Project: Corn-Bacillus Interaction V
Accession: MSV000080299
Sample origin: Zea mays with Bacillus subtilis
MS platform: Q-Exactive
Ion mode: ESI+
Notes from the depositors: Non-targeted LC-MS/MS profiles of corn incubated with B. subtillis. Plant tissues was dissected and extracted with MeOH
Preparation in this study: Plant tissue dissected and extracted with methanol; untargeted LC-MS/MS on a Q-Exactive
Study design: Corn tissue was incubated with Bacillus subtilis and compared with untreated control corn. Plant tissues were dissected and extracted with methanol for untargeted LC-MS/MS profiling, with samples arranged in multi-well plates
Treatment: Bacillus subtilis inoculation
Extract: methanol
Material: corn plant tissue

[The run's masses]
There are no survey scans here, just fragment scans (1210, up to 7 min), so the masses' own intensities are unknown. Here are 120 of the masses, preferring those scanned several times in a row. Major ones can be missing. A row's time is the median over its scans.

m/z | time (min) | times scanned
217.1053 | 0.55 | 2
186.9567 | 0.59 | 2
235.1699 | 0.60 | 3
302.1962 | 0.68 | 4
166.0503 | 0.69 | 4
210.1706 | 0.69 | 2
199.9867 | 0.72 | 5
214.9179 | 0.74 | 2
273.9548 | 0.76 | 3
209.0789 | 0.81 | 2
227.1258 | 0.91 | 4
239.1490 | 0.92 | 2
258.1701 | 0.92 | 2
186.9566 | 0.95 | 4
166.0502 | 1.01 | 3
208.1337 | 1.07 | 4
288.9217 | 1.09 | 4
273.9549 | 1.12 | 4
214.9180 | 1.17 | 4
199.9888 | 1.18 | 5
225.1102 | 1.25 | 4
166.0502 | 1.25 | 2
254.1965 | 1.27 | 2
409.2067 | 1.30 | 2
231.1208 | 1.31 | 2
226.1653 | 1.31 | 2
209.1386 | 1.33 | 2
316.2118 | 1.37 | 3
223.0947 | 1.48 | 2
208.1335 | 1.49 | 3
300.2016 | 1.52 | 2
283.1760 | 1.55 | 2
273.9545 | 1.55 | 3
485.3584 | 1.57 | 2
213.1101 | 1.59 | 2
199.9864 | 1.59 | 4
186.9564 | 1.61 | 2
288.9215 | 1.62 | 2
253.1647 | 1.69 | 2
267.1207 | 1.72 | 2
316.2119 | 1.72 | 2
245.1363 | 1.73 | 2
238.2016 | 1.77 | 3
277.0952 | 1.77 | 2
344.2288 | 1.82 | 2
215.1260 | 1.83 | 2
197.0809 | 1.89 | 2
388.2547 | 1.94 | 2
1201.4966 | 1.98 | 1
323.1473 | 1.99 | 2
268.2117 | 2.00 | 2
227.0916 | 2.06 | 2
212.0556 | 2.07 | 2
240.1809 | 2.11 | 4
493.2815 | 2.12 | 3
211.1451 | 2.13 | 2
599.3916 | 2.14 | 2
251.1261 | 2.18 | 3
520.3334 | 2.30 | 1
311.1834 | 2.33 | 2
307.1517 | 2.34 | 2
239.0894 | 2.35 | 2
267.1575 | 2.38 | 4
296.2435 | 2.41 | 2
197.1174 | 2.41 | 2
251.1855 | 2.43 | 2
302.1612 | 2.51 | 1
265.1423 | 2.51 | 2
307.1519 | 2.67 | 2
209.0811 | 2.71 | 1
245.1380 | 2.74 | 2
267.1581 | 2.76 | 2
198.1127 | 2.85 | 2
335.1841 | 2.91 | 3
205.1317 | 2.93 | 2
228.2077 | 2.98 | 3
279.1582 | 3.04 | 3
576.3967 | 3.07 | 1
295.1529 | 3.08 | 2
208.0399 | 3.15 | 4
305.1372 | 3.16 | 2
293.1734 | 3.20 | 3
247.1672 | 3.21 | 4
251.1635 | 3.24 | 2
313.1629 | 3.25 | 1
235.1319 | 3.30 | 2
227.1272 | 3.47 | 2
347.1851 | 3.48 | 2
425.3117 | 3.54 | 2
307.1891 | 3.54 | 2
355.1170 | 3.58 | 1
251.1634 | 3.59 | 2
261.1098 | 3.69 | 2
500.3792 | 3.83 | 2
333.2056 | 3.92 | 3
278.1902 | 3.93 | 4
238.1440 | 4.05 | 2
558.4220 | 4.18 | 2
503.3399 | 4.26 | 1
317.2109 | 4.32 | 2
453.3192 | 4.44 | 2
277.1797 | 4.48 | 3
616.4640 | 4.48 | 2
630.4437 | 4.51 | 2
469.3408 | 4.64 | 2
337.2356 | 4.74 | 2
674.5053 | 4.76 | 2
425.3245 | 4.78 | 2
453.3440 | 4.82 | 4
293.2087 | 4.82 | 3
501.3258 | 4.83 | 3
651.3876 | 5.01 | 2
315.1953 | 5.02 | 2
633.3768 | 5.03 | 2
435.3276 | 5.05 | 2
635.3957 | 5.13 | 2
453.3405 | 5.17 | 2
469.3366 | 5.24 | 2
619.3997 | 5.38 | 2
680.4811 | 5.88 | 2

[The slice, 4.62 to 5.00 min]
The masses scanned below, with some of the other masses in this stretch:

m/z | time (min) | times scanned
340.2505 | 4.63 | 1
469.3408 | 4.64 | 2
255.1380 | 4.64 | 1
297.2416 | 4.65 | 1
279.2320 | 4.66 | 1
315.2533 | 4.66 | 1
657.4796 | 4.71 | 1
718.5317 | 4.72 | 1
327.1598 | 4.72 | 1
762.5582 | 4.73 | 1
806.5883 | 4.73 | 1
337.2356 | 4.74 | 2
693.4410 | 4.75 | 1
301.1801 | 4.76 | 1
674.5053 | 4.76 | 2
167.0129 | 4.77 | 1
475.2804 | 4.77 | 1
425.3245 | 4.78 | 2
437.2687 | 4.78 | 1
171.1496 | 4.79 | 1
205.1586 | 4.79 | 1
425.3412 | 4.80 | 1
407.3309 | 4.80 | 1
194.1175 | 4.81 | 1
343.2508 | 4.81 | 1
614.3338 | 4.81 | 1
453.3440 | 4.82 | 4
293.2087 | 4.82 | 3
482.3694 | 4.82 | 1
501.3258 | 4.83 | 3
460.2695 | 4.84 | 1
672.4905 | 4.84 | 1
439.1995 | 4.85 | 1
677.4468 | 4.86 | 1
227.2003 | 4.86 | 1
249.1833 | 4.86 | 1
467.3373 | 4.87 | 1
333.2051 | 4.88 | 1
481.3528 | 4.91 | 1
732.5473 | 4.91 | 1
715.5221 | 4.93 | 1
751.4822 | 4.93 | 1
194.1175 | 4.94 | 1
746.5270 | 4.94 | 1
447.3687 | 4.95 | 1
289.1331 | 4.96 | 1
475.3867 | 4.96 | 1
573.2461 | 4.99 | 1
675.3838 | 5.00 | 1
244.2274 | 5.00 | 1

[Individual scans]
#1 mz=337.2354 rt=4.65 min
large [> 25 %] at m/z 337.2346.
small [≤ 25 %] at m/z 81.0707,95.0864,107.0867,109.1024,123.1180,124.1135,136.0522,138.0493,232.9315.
Tentative composition C18H34NaO4+.

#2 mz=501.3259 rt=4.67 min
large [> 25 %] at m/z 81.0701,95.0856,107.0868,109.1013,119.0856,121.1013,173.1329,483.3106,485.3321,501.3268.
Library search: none. No formula scored well. Small ions: 173.1329 C13H17+, 121.1013 C9H13+, 119.0856 C9H11+, 109.1013 C8H13+, 95.0856 C7H11+, 81.0701 C6H9+.

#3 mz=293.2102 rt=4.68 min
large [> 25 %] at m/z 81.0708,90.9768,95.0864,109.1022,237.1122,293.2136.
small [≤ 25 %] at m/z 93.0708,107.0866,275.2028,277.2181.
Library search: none. No formula scored well. Small ions: 95.0864 C7H11+, 93.0708 C7H9+.

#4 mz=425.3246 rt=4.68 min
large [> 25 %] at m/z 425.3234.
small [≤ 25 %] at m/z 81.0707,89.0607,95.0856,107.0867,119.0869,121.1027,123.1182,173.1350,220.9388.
Ion C23H46NaO5+, likely [M+Na]+ of C23H46O5; structure open.

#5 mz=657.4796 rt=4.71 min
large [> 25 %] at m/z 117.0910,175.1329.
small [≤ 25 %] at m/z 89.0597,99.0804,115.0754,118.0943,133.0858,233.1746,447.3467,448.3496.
Likely PPG (11), CC(O)COC(C)COC(C)COC(C)COC(C)COC(C)COC(C)COC(C)COC(C)COC(C)COC(C)CO (C33H68O12, [M+H]+).
Peak assignments: 89.0597 = C4H9O2+ | 99.0804 = C6H11O+ | 115.0754 = C6H11O2+ | 117.0910 = C6H13O2+ | 133.0858 = C6H13O3+ | 175.1329 = C9H19O3+ | 233.1746 = C12H25O4+
Candidates for C33H68O12 [M+H]+, with the chance of each: PPG (11), CC(O)COC(C)COC(C)COC(C)COC(C)COC(C)COC(C)COC(C)COC(C)COC(C)COC(C)CO: 0.88 | other: 0.12

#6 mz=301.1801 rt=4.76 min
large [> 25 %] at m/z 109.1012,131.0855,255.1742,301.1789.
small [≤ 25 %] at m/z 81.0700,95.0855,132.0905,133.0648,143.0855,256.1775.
Ion C19H25O3+, likely [M+H]+ of C19H24O3; structure open.
Peak assignments: 81.0700 = C6H9+ | 95.0855 = C7H11+ | 109.1012 = C8H13+ | 131.0855 = C10H11+ | 133.0648 = C9H9O+ | 143.0855 = C11H11+ | 255.1742 = C18H23O+ (CH2O2 lost) | 301.1789 = C19H25O3+ precursor
Candidates for C19H24O3 [M+H]+, with the chance of each: Angustanoic acid G, CC(=O)c1ccc2c(c1)CCC1C(C)(C(=O)O)CCCC21C: 0.49 | other: 0.51

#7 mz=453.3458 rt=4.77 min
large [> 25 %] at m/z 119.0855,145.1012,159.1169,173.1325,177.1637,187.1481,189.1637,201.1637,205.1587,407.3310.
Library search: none. Candidate ion formulas, none certain: C29H45N2O2+ 0.11. Small ions: 173.1325 C13H17+, 159.1169 C12H15+, 145.1012 C11H13+, 119.0855 C9H11+.

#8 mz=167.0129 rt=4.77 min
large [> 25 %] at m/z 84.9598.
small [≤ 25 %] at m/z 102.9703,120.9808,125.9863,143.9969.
Reads as calcium adduct ion (CaC5H7N2O2+).

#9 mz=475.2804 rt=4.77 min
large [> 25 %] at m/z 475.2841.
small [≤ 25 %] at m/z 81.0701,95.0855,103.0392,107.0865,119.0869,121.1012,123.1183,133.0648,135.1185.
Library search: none. No formula scored well. Small ions: 121.1012 C9H13+, 103.0392 C4H7O3+, 95.0855 C7H11+, 81.0701 C6H9+.

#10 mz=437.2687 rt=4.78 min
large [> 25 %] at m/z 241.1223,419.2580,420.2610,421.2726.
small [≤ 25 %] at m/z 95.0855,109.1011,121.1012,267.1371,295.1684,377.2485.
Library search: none. No formula scored well. Losses from the precursor: H2O to 419.2580, C2H4O2 to 377.2485. Small ions: 121.1012 C9H13+, 109.1011 C8H13+, 95.0855 C7H11+.

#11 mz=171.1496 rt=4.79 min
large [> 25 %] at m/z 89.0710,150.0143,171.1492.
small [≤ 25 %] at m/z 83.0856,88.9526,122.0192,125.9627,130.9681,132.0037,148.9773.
Tentative composition C9H19N2O+. This scan alone may not settle the call.

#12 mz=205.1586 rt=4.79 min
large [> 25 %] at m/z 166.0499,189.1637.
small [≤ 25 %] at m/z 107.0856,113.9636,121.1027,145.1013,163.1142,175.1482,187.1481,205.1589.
The ion is C14H21O+.

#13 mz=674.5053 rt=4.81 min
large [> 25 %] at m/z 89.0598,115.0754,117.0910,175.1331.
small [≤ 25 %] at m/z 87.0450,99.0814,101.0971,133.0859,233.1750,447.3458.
Appears at about the same time as scan 5, and together they fit one molecule, C33H68O12, as [M+H]+ there and [M+NH4]+ here. Tentatively PPG (11), CC(O)COC(C)COC(C)COC(C)COC(C)COC(C)COC(C)COC(C)COC(C)COC(C)COC(C)CO (C33H68O12, [M+NH4]+).
Peak assignments: 87.0450 = C4H7O2+ | 89.0598 = C4H9O2+ | 99.0814 = C6H11O+ | 101.0971 = C6H13O+ | 115.0754 = C6H11O2+ | 117.0910 = C6H13O2+ | 133.0859 = C6H13O3+ | 175.1331 = C9H19O3+ | 233.1750 = C12H25O4+
Candidates for C33H68O12 [M+NH4]+, with the chance of each: PPG (11), CC(O)COC(C)COC(C)COC(C)COC(C)COC(C)COC(C)COC(C)COC(C)COC(C)COC(C)CO: 0.53 | other: 0.47

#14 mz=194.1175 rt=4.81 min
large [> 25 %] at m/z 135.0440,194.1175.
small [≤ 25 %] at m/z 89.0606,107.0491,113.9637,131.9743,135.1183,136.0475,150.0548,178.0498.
Ion C11H16NO2+, likely [M+H]+ of C11H15NO2; structure open.
Peak assignments: 107.0491 = C7H7O+ (C4H9NO lost) | 135.0440 = C8H7O2+ (C3H9N lost) | 150.0548 = C8H8NO2+ (C3H8 lost) | 194.1175 = C11H16NO2+ precursor

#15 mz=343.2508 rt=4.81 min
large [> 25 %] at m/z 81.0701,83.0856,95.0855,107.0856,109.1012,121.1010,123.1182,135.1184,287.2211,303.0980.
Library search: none. No formula scored well. Small ions: 121.1010 C9H13+, 109.1012 C8H13+, 107.0856 C8H11+, 95.0855 C7H11+, 83.0856 C6H11+, 81.0701 C6H9+.

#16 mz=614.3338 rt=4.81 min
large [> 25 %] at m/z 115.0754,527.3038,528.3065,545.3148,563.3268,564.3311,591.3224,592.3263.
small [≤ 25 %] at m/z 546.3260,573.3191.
Tentative composition C27H53NO12P+. This scan alone may not settle the call.

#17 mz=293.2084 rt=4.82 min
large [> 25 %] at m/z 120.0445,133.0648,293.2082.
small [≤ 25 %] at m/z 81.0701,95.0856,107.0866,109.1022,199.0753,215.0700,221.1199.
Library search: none. No formula scored well. Small ions: 95.0856 C7H11+, 81.0701 C6H9+.

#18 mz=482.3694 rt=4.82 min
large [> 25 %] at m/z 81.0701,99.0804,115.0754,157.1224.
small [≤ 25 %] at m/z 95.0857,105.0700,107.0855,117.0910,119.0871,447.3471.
Ion C24H52NO8+, likely [M+NH4]+ of C24H48O8; structure open.
Peak assignments: 81.0701 = C6H9+ | 95.0857 = C7H11+ | 99.0804 = C6H11O+ | 105.0700 = C8H9+ | 107.0855 = C8H11+ | 115.0754 = C6H11O2+ | 117.0910 = C6H13O2+ | 157.1224 = C9H17O2+

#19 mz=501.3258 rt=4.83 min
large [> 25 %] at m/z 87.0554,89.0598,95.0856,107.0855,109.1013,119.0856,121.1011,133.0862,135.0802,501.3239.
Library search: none. No formula scored well. Small ions: 133.0862 C6H13O3+, 121.1011 C9H13+, 119.0856 C9H11+, 109.1013 C8H13+, 107.0855 C8H11+, 95.0856 C7H11+, 89.0598 C4H9O2+, 87.0554 C3H7N2O+.

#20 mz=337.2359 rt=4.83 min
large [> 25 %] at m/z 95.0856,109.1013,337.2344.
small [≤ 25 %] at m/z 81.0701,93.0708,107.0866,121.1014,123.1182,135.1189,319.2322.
The ion is C18H34NaO4+. This scan alone may not settle the call.

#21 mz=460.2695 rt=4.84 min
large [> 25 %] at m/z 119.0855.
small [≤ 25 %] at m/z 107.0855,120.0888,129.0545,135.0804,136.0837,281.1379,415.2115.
Tentative composition C26H38NO6+. This scan alone may not settle the call.
Peak assignments: 107.0855 = C8H11+ | 119.0855 = C9H11+ | 135.0804 = C9H11O+ | 415.2115 = C24H31O6+ (C2H7N lost)

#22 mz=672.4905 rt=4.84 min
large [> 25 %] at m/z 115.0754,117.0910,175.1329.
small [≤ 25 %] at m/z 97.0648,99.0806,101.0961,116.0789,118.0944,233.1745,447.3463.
Ion C33H70NO12+, likely [M+NH4]+ of C33H66O12; structure open.
Peak assignments: 97.0648 = C6H9O+ | 99.0806 = C6H11O+ | 101.0961 = C6H13O+ | 115.0754 = C6H11O2+ | 117.0910 = C6H13O2+ | 175.1329 = C9H19O3+ | 233.1745 = C12H25O4+
Candidates for C33H66O12 [M+NH4]+, with the chance of each: CC(O)COC(C)COC(C)COC(C)COC(C)COC(C)COC(C)COC(C)COC(C)COC(C)COCC1CO1 (in silico): 0.13 | other: 0.87

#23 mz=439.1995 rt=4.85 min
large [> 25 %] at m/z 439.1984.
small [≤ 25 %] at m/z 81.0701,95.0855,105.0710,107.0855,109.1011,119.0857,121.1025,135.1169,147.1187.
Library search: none. No formula scored well. Small ions: 135.1169 C10H15+, 119.0857 C9H11+, 109.1011 C8H13+, 107.0855 C8H11+, 95.0855 C7H11+, 81.0701 C6H9+.

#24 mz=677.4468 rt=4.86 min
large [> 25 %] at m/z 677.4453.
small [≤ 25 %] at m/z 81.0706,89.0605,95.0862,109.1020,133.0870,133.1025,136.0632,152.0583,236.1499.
Comes out with scan 22, and together they fit one molecule, C33H66O12, as [M+NH4]+ there and [M+Na]+ here. So this ion is probably C33H66NaO12+.

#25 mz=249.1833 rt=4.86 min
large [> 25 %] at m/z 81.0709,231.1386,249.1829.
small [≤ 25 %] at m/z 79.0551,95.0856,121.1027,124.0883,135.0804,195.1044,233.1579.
The ion is C14H26NaO2+. Another ion of the same compound would help confirm this.

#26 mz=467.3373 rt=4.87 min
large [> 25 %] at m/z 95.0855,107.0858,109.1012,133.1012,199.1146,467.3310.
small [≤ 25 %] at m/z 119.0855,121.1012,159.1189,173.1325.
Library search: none. No formula scored well. Small ions: 173.1325 C13H17+, 133.1012 C10H13+, 121.1012 C9H13+, 119.0855 C9H11+, 109.1012 C8H13+, 107.0858 C8H11+, 95.0855 C7H11+.

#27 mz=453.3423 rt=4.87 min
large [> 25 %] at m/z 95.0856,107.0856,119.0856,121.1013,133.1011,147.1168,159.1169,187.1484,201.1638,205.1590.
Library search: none. Candidate ion formulas, none certain: C23H49O8+ 0.76. The first would be C23H48O8 as [M+H]+. Assuming C23H49O8+: peaks explained: 205.1590 C14H21O+, 201.1638 C15H21+, 187.1484 C14H19+, 159.1169 C12H15+, 147.1168 C11H15+, 133.1011 C10H13+, 121.1013 C9H13+, 119.0856 C9H11+, 107.0856 C8H11+, 95.0856 C7H11+.

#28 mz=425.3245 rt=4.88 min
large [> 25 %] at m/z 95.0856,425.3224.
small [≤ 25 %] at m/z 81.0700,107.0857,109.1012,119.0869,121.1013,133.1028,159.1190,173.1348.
Tentative composition C23H46NaO5+. This scan alone may not settle the call.

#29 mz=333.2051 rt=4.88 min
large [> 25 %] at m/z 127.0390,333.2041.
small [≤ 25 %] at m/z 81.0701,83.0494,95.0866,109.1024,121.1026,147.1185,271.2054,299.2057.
Tentative composition C20H29O4+.

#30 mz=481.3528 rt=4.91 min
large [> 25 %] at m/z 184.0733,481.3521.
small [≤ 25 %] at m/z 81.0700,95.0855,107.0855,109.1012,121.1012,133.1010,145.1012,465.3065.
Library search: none. No formula scored well. Small ions: 145.1012 C11H13+, 133.1010 C10H13+, 121.1012 C9H13+, 109.1012 C8H13+, 107.0855 C8H11+, 95.0855 C7H11+, 81.0700 C6H9+.

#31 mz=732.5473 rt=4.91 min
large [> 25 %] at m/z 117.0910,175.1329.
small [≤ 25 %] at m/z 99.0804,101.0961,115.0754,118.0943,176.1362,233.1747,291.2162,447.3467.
Tentatively PPG (12), CC(O)COC(C)COC(C)COC(C)COC(C)COC(C)COC(C)COC(C)COC(C)COC(C)COC(C)COC(C)CO (C36H74O13, [M+NH4]+).
Peak assignments: 99.0804 = C6H11O+ | 101.0961 = C6H13O+ | 115.0754 = C6H11O2+ | 117.0910 = C6H13O2+ | 175.1329 = C9H19O3+ | 233.1747 = C12H25O4+
Candidates for C36H74O13 [M+NH4]+, with the chance of each: PPG (12), CC(O)COC(C)COC(C)COC(C)COC(C)COC(C)COC(C)COC(C)COC(C)COC(C)COC(C)COC(C)CO: 0.68 | OCCCOCCCOCCCOCCCOCCCOCCCOCCCOCCCOCCCOCCCOCCCOCCCO: 0.05 | other: 0.27

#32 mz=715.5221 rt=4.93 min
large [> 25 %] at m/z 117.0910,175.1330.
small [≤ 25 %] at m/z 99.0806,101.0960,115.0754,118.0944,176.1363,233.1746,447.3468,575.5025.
Comes out with scan 31, and the two masses fit one molecule, C36H74O13, as [M+NH4]+ there and [M+H]+ here. Tentatively PPG (12), CC(O)COC(C)COC(C)COC(C)COC(C)COC(C)COC(C)COC(C)COC(C)COC(C)COC(C)COC(C)CO (C36H74O13, [M+H]+).
Peak assignments: 99.0806 = C6H11O+ | 101.0960 = C6H13O+ | 115.0754 = C6H11O2+ | 117.0910 = C6H13O2+ | 175.1330 = C9H19O3+ | 233.1746 = C12H25O4+
Candidates for C36H74O13 [M+H]+, with the chance of each: PPG (12), CC(O)COC(C)COC(C)COC(C)COC(C)COC(C)COC(C)COC(C)COC(C)COC(C)COC(C)COC(C)CO: 0.68 | other: 0.32

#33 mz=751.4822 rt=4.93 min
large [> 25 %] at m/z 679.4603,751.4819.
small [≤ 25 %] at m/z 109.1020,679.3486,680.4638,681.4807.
Ion C36H72NaO14+, likely [M+Na]+ of C36H72O14; structure open. Another ion of the same compound would help confirm this.
Peak assignments: 681.4807 = C35H69O12+ (CH3NaO2 lost) | 751.4819 = C36H72NaO14+ precursor

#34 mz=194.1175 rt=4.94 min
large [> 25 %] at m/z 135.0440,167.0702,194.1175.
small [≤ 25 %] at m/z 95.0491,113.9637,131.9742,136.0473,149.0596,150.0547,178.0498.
Ion C11H16NO2+, likely [M+H]+ of C11H15NO2; structure open.
Peak assignments: 95.0491 = C6H7O+ (C5H9NO lost) | 135.0440 = C8H7O2+ (C3H9N lost) | 149.0596 = C9H9O2+ (C2H7N lost) | 150.0547 = C8H8NO2+ (C3H8 lost) | 194.1175 = C11H16NO2+ precursor

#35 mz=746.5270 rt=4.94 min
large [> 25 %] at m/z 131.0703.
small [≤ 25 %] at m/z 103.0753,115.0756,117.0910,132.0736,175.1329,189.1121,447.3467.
Elutes with scan 33, and the two masses fit one molecule, C36H72O14, as [M+Na]+ there and [M+NH4]+ here. That would make the ion C36H76NO14+.
Peak assignments: 103.0753 = C5H11O2+ | 117.0910 = C6H13O2+ | 131.0703 = C6H11O3+ | 189.1121 = C9H17O4+
Candidates for C36H72O14 [M+NH4]+, with the chance of each: CC(O)COC(C)COC(C)COC(C)COC(C)COC(C)COC(C)COC(C)COC(C)COC(C)COC(C)COC(C)C(=O)O (in silico): 0.10 | CC(O)COC(C)COC(C)COC(C)COC(C)COC(C)COC(C)COC(C)COC(C)COC(C)COC(C)COCCC(=O)O: 0.05 | other: 0.85

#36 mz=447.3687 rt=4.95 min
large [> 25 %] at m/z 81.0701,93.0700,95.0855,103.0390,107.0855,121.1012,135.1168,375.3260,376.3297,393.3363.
Ion C25H51O6+, likely [M+H]+ of C25H50O6; structure open.
Peak assignments: 81.0701 = C6H9+ | 93.0700 = C7H9+ | 95.0855 = C7H11+ | 103.0390 = C4H7O3+ | 107.0855 = C8H11+ | 121.1012 = C9H13+ | 135.1168 = C10H15+ | 375.3260 = C25H43O2+ | 393.3363 = C25H45O3+ (3 H2O lost)

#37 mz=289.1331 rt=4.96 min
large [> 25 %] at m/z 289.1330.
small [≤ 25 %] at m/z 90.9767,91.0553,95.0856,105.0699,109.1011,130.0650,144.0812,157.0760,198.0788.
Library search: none. Candidate ion formulas, none certain: C19H17N2O+ 0.30. Small ions: 157.0760 C10H9N2+, 144.0812 C10H10N+, 130.0650 C9H8N+, 109.1011 C8H13+, 105.0699 C8H9+, 95.0856 C7H11+.

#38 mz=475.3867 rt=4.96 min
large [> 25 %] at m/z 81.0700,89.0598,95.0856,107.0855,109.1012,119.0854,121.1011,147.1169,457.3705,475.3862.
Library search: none. No formula scored well. Small ions: 147.1169 C11H15+, 121.1011 C9H13+, 119.0854 C9H11+, 109.1012 C8H13+, 107.0855 C8H11+, 95.0856 C7H11+, 89.0598 C4H9O2+, 81.0700 C6H9+.

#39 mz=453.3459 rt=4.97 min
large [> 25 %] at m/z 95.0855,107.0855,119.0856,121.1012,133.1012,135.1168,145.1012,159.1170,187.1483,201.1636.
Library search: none. No formula scored well. Small ions: 159.1170 C12H15+, 145.1012 C11H13+, 135.1168 C10H15+, 133.1012 C10H13+, 121.1012 C9H13+, 119.0856 C9H11+, 107.0855 C8H11+, 95.0855 C7H11+.

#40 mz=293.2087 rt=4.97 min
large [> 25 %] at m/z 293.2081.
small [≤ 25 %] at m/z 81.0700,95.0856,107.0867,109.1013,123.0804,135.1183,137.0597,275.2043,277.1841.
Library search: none. No formula scored well. Small ions: 109.1013 C8H13+, 95.0856 C7H11+, 81.0700 C6H9+.

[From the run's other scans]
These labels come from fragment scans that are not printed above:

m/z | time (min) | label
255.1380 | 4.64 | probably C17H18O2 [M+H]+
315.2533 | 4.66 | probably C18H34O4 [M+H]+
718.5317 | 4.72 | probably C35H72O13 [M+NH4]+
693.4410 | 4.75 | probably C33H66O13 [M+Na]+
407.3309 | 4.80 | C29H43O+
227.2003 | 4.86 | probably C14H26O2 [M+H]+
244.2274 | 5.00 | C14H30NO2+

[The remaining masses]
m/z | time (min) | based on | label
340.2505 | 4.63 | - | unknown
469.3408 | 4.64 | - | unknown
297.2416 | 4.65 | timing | probably [M+H-H2O]+ of the molecule that gives 315.2533 (C18H34O4)
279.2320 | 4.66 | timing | probably [M+H-2H2O]+ of the molecule that gives 315.2533 (C18H34O4)
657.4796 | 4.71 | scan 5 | likely PPG (11), C33H68O12 [M+H]+, usually a lab contaminant
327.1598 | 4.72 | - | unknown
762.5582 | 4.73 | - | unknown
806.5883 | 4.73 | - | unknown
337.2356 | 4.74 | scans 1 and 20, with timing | probably [M+Na]+ of the molecule that gives 315.2533 (C18H34O4)
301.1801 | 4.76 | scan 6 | probably C19H24O3 [M+H]+
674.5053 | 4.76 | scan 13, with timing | probably [M+NH4]+ of the molecule that gives 657.4796 (likely PPG (11)), usually a lab contaminant
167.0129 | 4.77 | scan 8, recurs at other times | probably a calcium adduct ion (perhaps background, or a peak's tail)
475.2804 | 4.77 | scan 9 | unknown
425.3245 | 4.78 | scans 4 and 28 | probably C23H46O5 [M+Na]+
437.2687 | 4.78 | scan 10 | unknown
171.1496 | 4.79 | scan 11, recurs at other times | tentatively C9H19N2O+ (perhaps background, or a peak's tail)
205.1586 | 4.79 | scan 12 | probably C14H21O+
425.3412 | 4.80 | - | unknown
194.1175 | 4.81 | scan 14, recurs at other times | probably C11H15NO2 [M+H]+ (perhaps background, or a peak's tail)
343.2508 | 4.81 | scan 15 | unknown
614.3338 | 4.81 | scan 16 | tentatively C27H53NO12P+
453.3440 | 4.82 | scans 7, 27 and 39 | unknown
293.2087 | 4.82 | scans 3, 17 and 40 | unknown
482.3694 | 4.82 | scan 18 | probably C24H48O8 [M+NH4]+
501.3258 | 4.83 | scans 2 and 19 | unknown
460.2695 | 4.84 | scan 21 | tentatively C26H38NO6+
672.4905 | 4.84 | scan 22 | probably C33H66O12 [M+NH4]+
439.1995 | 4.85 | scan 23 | unknown
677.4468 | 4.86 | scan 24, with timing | probably [M+Na]+ of the molecule that gives 672.4905 (C33H66O12)
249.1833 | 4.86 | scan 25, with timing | probably [M+Na]+ of the molecule that gives 227.2003 (C14H26O2)
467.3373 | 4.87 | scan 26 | unknown
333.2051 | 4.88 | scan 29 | tentatively C20H29O4+
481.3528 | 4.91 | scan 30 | unknown
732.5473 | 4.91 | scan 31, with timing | probably [M+NH4]+ of the molecule that gives 715.5221 (tentatively PPG (12)), usually a lab contaminant
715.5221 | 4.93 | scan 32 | tentatively PPG (12), C36H74O13 [M+H]+, usually a lab contaminant
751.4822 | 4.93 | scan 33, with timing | probably [M+Na]+ of the molecule that gives 746.5270 (C36H72O14)
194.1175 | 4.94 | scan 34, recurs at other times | probably C11H15NO2 [M+H]+ (perhaps background, or a peak's tail)
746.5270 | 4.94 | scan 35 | probably C36H72O14 [M+NH4]+
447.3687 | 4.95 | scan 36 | probably C25H50O6 [M+H]+
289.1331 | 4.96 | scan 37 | unknown
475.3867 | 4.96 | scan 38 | unknown
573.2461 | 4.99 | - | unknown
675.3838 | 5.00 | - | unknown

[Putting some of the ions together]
- At 4.66 min, 4 masses probably come from one molecule, C18H34O4: 315.2533 [M+H]+, 337.2356 [M+Na]+, 297.2416 [M+H-H2O]+ and 279.2320 [M+H-2H2O]+.
- At 4.71 min, 2 masses probably come from one molecule, likely PPG (11) (C33H68O12), usually a lab contaminant: 657.4796 [M+H]+ and 674.5053 [M+NH4]+.
- At 4.84 min, 2 masses probably come from one molecule, C33H66O12: 672.4905 [M+NH4]+ and 677.4468 [M+Na]+.
- At 4.86 min, 2 masses probably come from one molecule, C14H26O2: 227.2003 [M+H]+ and 249.1833 [M+Na]+.
- At 4.93 min, 2 masses probably come from one molecule, tentatively PPG (12) (C36H74O13), usually a lab contaminant: 715.5221 [M+H]+ and 732.5473 [M+NH4]+.
- At 4.94 min, 2 masses probably come from one molecule, C36H72O14: 746.5270 [M+NH4]+ and 751.4822 [M+Na]+.